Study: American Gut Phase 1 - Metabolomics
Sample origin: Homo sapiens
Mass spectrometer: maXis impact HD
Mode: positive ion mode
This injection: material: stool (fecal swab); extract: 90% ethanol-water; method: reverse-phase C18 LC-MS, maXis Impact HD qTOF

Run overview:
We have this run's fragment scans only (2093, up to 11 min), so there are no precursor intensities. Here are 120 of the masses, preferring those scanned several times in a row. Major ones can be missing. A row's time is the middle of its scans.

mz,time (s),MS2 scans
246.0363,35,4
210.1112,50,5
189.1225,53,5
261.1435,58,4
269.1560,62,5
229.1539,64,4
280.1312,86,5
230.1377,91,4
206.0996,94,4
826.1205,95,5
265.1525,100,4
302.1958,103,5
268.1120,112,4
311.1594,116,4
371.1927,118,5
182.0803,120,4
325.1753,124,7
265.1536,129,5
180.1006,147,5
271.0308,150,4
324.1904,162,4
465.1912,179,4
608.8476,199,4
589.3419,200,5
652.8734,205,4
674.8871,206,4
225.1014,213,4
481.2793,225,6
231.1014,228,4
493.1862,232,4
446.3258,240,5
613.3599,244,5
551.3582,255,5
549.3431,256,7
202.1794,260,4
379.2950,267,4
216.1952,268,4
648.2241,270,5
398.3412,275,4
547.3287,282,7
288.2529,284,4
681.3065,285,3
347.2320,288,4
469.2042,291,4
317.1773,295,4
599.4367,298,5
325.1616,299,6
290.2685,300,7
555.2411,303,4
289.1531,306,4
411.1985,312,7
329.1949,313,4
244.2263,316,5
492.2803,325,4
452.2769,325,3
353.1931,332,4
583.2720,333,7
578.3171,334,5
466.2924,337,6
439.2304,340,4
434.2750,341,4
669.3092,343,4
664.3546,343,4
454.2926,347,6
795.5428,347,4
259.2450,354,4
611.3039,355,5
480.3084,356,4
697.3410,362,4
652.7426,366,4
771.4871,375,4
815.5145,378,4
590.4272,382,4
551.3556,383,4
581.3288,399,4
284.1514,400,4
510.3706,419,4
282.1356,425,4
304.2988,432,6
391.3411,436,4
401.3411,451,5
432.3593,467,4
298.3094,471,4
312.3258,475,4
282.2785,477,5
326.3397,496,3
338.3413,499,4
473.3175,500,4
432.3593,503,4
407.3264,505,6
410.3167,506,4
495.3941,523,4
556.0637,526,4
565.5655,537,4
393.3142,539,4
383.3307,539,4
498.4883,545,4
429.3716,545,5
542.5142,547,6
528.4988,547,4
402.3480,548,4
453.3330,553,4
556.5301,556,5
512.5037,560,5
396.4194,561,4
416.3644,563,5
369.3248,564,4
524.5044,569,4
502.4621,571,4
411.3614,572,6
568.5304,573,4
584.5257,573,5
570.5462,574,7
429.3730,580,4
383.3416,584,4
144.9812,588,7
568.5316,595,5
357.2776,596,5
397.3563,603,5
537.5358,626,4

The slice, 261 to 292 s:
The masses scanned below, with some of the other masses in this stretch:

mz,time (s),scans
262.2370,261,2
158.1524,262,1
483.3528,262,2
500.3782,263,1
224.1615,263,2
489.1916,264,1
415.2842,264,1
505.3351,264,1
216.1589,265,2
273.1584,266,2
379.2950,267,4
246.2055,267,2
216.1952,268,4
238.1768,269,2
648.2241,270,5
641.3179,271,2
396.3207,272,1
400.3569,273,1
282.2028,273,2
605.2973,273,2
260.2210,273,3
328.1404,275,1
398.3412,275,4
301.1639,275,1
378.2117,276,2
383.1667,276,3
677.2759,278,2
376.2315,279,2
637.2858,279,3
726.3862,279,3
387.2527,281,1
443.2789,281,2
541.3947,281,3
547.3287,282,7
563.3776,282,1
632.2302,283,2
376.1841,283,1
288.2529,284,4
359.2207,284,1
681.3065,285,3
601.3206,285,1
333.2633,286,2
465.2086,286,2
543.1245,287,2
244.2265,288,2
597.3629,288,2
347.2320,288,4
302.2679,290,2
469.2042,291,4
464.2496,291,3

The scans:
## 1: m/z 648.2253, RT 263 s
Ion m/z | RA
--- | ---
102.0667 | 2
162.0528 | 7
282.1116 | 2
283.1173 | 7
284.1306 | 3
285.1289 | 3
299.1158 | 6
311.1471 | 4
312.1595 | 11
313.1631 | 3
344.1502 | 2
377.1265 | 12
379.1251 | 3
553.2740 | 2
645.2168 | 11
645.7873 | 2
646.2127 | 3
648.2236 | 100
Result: Unknown.

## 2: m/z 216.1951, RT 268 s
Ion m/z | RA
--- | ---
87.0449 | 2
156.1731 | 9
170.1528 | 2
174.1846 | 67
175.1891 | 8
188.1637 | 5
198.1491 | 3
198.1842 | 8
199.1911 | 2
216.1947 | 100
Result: Ion formula C12H26NO2+; adduct and structure open.
Peak assignments: 156.1731 C10H22N+ loss of C2H4O2 | 174.1846 C10H24NO+ loss of C2H2O | 188.1637 C10H22NO2+ loss of C2H4 | 198.1842 C12H24NO+ loss of H2O | 216.1947 C12H26NO2+ (precursor)

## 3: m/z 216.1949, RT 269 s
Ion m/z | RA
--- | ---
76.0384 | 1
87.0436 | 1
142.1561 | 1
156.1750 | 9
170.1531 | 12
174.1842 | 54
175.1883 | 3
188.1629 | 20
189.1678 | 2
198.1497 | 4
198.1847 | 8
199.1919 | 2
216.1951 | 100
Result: Ion formula C12H26NO2+; adduct and structure open.
Peak assignments: 156.1750 C10H22N+ loss of C2H4O2 | 170.1531 C10H20NO+ loss of C2H6O | 174.1842 C10H24NO+ loss of C2H2O | 188.1629 C10H22NO2+ loss of C2H4 | 198.1847 C12H24NO+ loss of H2O | 216.1951 C12H26NO2+ (precursor)

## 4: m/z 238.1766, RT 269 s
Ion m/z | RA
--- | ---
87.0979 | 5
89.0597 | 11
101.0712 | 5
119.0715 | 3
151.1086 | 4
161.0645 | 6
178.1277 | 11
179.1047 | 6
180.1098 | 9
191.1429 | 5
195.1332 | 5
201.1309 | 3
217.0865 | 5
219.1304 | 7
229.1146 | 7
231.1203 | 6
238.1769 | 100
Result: Ion formula C12H25NNaO2+; adduct and structure open. Another ion of the same compound would help confirm this.

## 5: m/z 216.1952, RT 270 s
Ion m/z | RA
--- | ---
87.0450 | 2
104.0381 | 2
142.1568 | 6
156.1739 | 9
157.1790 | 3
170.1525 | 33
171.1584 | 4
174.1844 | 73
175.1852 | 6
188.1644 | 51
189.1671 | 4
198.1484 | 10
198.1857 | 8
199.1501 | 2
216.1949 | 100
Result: Likely formula C12H25NO2 ([M+H]+, ion C12H26NO2+).
Peak assignments: 156.1739 C10H22N+ loss of C2H4O2 | 170.1525 C10H20NO+ loss of C2H6O | 174.1844 C10H24NO+ loss of C2H2O | 188.1644 C10H22NO2+ loss of C2H4 | 198.1857 C12H24NO+ loss of H2O | 216.1949 C12H26NO2+ (precursor)
Possible structures for C12H25NO2 [M+H]+ (probability): CC(=O)NCCCCCCCCCCO (in silico) 0.15 | CCCCCCCCN(CCO)C(C)=O (in silico) 0.05 | other 0.80

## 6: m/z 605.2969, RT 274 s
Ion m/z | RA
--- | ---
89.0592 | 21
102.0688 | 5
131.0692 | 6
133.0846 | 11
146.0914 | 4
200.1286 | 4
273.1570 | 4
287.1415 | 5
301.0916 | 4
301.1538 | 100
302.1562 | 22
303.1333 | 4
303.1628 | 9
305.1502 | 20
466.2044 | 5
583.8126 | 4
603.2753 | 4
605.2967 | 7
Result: Likely formula C33H40N4O7 ([M+H]+, ion C33H41N4O7+).
Peak assignments: 131.0692 C6H11O3+ | 146.0914 C5H12N3O2+ | 200.1286 C10H18NO3+ | 287.1415 C21H19O+ | 301.1538 C17H21N2O3+ | 303.1333 C16H19N2O4+ | 303.1628 C12H23N4O5+ | 605.2967 C33H41N4O7+ (precursor)

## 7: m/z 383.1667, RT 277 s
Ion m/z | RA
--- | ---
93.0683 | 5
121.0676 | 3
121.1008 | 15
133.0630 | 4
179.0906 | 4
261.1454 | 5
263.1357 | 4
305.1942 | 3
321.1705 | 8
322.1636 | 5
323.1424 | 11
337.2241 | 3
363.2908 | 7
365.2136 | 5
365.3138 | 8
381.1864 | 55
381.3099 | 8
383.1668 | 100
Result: Best ion formula, uncertain: C17H28NaO8+. This scan alone may not settle the call.

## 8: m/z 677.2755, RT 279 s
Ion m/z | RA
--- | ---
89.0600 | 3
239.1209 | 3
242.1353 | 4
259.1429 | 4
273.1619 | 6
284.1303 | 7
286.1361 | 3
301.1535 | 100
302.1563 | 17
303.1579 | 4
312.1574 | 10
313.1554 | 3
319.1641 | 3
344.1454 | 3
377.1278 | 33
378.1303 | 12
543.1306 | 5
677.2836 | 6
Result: Formula candidates: C29H45N2O16+, score 0.15.

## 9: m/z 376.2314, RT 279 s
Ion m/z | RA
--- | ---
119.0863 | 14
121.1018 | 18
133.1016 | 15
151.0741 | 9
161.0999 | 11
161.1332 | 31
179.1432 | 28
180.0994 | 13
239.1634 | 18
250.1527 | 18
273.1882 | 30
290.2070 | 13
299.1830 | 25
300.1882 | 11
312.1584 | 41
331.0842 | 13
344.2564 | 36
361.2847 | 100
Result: Ion formula C18H34NO7+; adduct and structure open. This scan alone may not settle the call.

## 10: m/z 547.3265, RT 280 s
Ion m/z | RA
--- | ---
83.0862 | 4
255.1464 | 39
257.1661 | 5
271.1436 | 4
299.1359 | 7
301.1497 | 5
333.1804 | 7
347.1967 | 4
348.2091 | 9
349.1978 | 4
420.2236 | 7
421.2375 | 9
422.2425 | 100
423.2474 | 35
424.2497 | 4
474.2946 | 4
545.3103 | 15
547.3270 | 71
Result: Best ion formula, uncertain: C32H43N4O4+. Class: Tetrapyrroles and derivatives.
Peak assignments: 83.0862 C6H11+ | 255.1464 C16H19N2O+ | 271.1436 C16H19N2O2+ | 299.1359 C17H19N2O3+ | 420.2236 C25H30N3O3+ loss of C7H13NO | 474.2946 C31H40NO3+ loss of CH3N3O | 547.3270 C32H43N4O4+ (precursor)

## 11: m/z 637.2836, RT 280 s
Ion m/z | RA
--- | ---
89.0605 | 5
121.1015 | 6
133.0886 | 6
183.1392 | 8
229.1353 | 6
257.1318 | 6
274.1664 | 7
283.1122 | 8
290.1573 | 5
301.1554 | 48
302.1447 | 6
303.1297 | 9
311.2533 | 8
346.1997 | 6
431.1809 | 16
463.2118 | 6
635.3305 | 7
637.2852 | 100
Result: By mass alone: 121.1015 C9H13+, 89.0605 C4H9O2+.

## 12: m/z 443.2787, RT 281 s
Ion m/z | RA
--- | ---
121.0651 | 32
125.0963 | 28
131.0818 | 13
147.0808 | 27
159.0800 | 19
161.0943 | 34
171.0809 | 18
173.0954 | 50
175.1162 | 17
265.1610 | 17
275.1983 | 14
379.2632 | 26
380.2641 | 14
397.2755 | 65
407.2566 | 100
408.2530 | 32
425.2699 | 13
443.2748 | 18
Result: Best ion formula, uncertain: C27H39O5+.
Peak assignments: 121.0651 C8H9O+ | 125.0963 C8H13O+ | 147.0808 C10H11O+ | 159.0800 C11H11O+ | 161.0943 C11H13O+ | 171.0809 C12H11O+ | 173.0954 C12H13O+ | 275.1983 C18H27O2+ loss of C9H12O3 | 379.2632 C26H35O2+ loss of CH2O2 + H2O | 407.2566 C27H35O3+ loss of 2 H2O | 425.2699 C27H37O4+ loss of H2O | 443.2748 C27H39O5+ (precursor)

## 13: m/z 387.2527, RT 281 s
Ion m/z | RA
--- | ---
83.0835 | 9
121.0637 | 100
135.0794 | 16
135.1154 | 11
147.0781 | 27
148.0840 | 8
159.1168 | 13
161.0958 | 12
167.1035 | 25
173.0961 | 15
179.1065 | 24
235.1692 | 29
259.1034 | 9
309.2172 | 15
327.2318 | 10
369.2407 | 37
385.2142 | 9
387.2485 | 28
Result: Likely formula C24H34O4 ([M+H]+, ion C24H35O4+).
Peak assignments: 121.0637 C8H9O+ | 135.0794 C9H11O+ | 135.1154 C10H15+ | 159.1168 C12H15+ | 161.0958 C11H13O+ | 173.0961 C12H13O+ | 179.1065 C11H15O2+ | 235.1692 C15H23O2+ loss of C9H12O2 | 309.2172 C22H29O+ loss of C2H6O3 | 327.2318 C22H31O2+ loss of C2H4O2 | 369.2407 C24H33O3+ loss of H2O | 387.2485 C24H35O4+ (precursor)
Possible structures for C24H34O4 [M+H]+ (probability): CC(C(O)CC(=O)O)C1CCC2C3CCC4=CC(=O)C=CC4(C)C3CCC12C (in silico) 0.08 | CC(=O)C1(C(C)C(O)O)CCC2C3CCC4=CC(=O)C=CC4(C)C3CCC21C 0.04 | CCC(O)(O)C1(C(C)=O)CCC2C3CCC4=CC(=O)C=CC4(C)C3CCC21C 0.04 | CC12C=CC(=O)C=C1CCC1C2CCC2(C)C(C(CO)CCC(=O)O)CCC12 0.03 | other 0.81

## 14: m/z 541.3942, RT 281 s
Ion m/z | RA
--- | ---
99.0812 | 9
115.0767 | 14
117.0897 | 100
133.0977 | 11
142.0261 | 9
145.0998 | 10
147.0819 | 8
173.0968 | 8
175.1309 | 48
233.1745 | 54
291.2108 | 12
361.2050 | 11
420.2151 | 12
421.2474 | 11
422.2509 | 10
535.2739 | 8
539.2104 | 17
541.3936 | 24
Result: [M+H]+ of C27H56O10, probably PPG (9), CC(O)COC(C)COC(C)COC(C)COC(C)COC(C)COC(C)COC(C)COC(C)CO. Class: Organooxygen compounds.
Peak assignments: 99.0812 C6H11O+ | 117.0897 C6H13O2+ | 145.0998 C11H13+ | 175.1309 C9H19O3+ | 233.1745 C12H25O4+ | 291.2108 C22H27+ | 541.3936 C27H57O10+ (precursor)
Possible structures for C27H56O10 [M+H]+ (probability): PPG (9), CC(O)COC(C)COC(C)COC(C)COC(C)COC(C)COC(C)COC(C)COC(C)CO 0.89 | other 0.11

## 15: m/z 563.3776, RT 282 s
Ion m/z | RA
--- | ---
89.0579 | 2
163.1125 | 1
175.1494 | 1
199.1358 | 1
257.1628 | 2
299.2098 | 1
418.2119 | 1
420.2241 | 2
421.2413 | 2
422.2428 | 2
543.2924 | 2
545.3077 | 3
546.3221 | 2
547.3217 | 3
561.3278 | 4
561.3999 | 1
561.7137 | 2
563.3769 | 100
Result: Comes out with scan 14, and the two masses fit one molecule, C27H56O10, as [M+H]+ there and [M+Na]+ here. The ion is then C27H56NaO10+.

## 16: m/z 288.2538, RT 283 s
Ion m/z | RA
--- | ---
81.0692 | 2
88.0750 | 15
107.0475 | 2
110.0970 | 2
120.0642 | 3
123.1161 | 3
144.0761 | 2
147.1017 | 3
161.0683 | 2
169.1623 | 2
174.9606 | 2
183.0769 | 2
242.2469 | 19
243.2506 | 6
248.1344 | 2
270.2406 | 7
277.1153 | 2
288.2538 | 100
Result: Likely formula C16H33NO3 ([M+H]+, ion C16H34NO3+).
Peak assignments: 81.0692 C6H9+ | 88.0750 C4H10NO+ | 107.0475 C7H7O+ | 110.0970 C7H12N+ | 120.0642 C4H10NO3+ loss of C12H24 | 123.1161 C9H15+ | 147.1017 C7H15O3+ loss of C9H19N | 242.2469 C15H32NO+ loss of CH2O2 | 270.2406 C16H32NO2+ loss of H2O | 288.2538 C16H34NO3+ (precursor)
Possible structures for C16H33NO3 [M+H]+ (probability): 2-(dodecylamino)-4-hydroxybutanoic acid, CCCCCCCCCCCCNC(CCO)C(=O)O 0.24 | Lauryl diethanolamide, CCCCCCCCCCCC(=O)N(CCO)CCO 0.03 | other 0.73

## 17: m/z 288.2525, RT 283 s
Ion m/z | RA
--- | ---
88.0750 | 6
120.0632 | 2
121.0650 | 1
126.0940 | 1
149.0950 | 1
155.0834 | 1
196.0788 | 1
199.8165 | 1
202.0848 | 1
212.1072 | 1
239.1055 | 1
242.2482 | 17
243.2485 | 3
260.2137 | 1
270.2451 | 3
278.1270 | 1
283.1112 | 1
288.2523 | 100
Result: Likely formula C16H33NO3 ([M+H]+, ion C16H34NO3+). This scan alone may not settle the call.
Peak assignments: 88.0750 C4H10NO+ | 149.0950 C10H13O+ | 242.2482 C15H32NO+ loss of CH2O2 | 288.2523 C16H34NO3+ (precursor)

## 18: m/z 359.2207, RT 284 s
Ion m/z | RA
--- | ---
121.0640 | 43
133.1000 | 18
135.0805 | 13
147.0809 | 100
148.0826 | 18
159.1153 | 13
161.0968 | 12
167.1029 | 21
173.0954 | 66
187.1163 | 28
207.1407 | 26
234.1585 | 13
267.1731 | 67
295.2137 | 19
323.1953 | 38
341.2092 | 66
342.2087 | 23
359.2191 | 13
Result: Likely formula C22H30O4 ([M+H]+, ion C22H31O4+). Class: Steroids and steroid derivatives.
Peak assignments: 121.0640 C8H9O+ | 133.1000 C10H13+ | 135.0805 C9H11O+ | 147.0809 C10H11O+ | 159.1153 C12H15+ | 173.0954 C12H13O+ loss of C10H18O3 | 267.1731 C19H23O+ loss of C3H8O3 | 341.2092 C22H29O3+ loss of H2O | 359.2191 C22H31O4+ (precursor)
Possible structures for C22H30O4 [M+H]+ (probability): CC(=O)C1(O)CCC2C3CC(C)C4=CC(=O)C=CC4(C)C3C(O)CC21C 0.14 | CC1CC2C3CCC4=CC(=O)C=CC4(C)C3CCC2(C)C1(O)C(=O)CO 0.10 | CC1CC2C3CCC4=CC(=O)C=CC4(C)C3C(O)CC2(C)C1C(=O)CO 0.07 | CC12C=CC(=O)C=C1CCC1C2C(O)CC2(C)C1CCC2(C)C(=O)CO 0.04 | COC1(C(C)=O)CCC2C3CCC4=CC(=O)C=CC4(C)C3C(O)CC21C 0.03 | other 0.62

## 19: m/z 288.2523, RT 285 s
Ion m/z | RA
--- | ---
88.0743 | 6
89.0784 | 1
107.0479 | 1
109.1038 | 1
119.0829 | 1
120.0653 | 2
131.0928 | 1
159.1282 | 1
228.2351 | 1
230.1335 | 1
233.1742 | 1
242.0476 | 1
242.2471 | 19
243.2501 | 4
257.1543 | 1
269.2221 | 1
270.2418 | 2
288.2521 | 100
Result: Likely formula C16H33NO3 ([M+H]+, ion C16H34NO3+).
Peak assignments: 88.0743 C4H10NO+ | 120.0653 C4H10NO3+ loss of C12H24 | 242.2471 C15H32NO+ loss of CH2O2 | 270.2418 C16H32NO2+ loss of H2O | 288.2521 C16H34NO3+ (precursor)
Possible structures for C16H33NO3 [M+H]+ (probability): 2-[dodecyl(2-hydroxyethyl)amino]acetic acid, CCCCCCCCCCCCN(CCO)CC(=O)O 0.12 | other 0.88

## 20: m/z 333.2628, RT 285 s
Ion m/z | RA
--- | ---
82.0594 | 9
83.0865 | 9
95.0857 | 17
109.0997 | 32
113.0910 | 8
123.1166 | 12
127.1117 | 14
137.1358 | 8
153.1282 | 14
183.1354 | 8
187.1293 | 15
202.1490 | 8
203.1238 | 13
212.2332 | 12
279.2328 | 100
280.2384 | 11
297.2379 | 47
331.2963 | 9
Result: Ion formula C18H37O5+; adduct and structure open. This scan alone may not settle the call.

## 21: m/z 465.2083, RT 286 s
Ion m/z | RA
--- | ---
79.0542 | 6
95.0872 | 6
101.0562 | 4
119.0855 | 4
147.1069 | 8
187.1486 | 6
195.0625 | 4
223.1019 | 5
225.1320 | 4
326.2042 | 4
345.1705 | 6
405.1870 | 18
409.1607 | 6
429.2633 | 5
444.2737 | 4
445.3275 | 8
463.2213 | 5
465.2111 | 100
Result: Neutral losses: C2H4O2 to 405.1870. By mass alone: 119.0855 C9H11+, 79.0542 C6H7+.

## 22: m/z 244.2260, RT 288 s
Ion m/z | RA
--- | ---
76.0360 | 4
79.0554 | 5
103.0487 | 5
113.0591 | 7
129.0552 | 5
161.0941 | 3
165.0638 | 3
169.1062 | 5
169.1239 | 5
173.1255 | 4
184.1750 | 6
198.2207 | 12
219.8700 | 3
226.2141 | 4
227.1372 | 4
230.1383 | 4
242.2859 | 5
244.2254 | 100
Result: Likely formula C14H29NO2 ([M+H]+, ion C14H30NO2+).

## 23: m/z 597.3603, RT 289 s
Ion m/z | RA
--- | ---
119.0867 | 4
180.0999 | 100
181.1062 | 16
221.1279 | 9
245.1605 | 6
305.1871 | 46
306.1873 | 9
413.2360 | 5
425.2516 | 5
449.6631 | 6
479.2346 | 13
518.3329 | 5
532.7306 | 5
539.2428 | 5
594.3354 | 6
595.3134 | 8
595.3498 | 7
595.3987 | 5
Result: [M+H]+ of C33H48N4O6; best candidate, uncertain: Stercobilinogen, CCC1C(=O)NC(Cc2[nH]c(Cc3[nH]c(CC4NC(=O)C(C)C4CC)c(C)c3CCC(=O)O)c(CCC(=O)O)c2C)C1C. This scan alone may not settle the call.
Peak assignments: 180.0999 C10H14NO2+ | 221.1279 C12H17N2O2+ | 245.1605 C10H21N4O3+ | 305.1871 C22H25O+ | 413.2360 C19H33N4O6+ loss of C14H16 | 425.2516 C24H33N4O3+ loss of C9H16O3 | 518.3329 C32H44N3O3+ loss of CH5NO3
Possible structures for C33H48N4O6 [M+H]+ (probability): Stercobilinogen, CCC1C(=O)NC(Cc2[nH]c(Cc3[nH]c(CC4NC(=O)C(C)C4CC)c(C)c3CCC(=O)O)c(CCC(=O)O)c2C)C1C 0.66 | other 0.34

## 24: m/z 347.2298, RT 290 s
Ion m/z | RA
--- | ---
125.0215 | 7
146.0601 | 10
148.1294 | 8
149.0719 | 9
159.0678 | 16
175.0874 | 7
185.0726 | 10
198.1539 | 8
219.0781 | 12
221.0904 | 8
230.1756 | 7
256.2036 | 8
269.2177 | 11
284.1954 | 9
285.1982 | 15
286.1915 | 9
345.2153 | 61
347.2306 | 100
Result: Best ion formula, uncertain: C20H31N2O3+. This scan alone may not settle the call.

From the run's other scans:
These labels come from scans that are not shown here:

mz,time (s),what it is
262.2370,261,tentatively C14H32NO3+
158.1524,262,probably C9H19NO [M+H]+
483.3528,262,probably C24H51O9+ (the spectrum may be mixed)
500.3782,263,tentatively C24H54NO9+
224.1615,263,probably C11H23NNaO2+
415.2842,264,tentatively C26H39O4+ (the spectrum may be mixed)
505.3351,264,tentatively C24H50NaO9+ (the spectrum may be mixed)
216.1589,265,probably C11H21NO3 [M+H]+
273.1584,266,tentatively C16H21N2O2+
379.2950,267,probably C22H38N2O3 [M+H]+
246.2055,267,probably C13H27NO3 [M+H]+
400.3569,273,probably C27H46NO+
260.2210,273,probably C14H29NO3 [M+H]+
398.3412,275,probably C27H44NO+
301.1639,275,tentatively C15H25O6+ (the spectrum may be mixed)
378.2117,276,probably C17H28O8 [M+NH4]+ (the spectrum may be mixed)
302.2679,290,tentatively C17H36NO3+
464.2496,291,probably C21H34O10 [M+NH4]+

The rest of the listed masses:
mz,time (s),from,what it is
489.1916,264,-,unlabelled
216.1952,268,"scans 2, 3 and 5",probably C12H25NO2 [M+H]+
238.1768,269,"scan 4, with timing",probably [M+Na]+ of the molecule that gives 216.1952 (C12H25NO2)
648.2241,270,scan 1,unlabelled
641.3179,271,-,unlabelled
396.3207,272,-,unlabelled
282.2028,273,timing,probably [M+Na]+ of the molecule that gives 260.2210 (C14H29NO3)
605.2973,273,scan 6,probably C33H40N4O7 [M+H]+
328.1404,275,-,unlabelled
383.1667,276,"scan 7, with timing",probably [M+Na]+ of the molecule that gives 378.2117 (C17H28O8)
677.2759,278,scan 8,unlabelled
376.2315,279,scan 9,probably C18H34NO7+
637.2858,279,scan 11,unlabelled
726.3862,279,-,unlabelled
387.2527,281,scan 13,probably C24H34O4 [M+H]+
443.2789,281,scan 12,tentatively C27H39O5+
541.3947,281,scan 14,"likely PPG (9), C27H56O10 [M+H]+, usually a lab contaminant"
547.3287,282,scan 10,tentatively C32H43N4O4+
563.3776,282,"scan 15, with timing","probably [M+Na]+ of the molecule that gives 541.3947 (likely PPG (9)), usually a lab contaminant"
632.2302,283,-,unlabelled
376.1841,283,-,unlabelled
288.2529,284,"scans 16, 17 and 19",probably C16H33NO3 [M+H]+
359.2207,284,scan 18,probably C22H30O4 [M+H]+
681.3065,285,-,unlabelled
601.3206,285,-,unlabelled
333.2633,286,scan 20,probably C18H37O5+
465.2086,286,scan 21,unlabelled
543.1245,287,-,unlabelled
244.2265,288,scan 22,probably C14H29NO2 [M+H]+
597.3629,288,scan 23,"tentatively Stercobilinogen, C33H48N4O6 [M+H]+"
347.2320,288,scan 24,tentatively C20H31N2O3+
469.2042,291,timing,probably [M+Na]+ of the molecule that gives 464.2496 (C21H34O10)

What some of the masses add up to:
- At 268 s, 2 masses probably come from one molecule, C12H25NO2: 216.1952 [M+H]+ and 238.1768 [M+Na]+.
- At 273 s, 2 masses probably come from one molecule, C14H29NO3: 260.2210 [M+H]+ and 282.2028 [M+Na]+.
- At 276 s, 2 masses probably come from one molecule, C17H28O8: 378.2117 [M+NH4]+ and 383.1667 [M+Na]+.
- At 281 s, 2 masses probably come from one molecule, likely PPG (9) (C27H56O10), usually a lab contaminant: 541.3947 [M+H]+ and 563.3776 [M+Na]+.
- At 291 s, 2 masses probably come from one molecule, C21H34O10: 464.2496 [M+NH4]+ and 469.2042 [M+Na]+.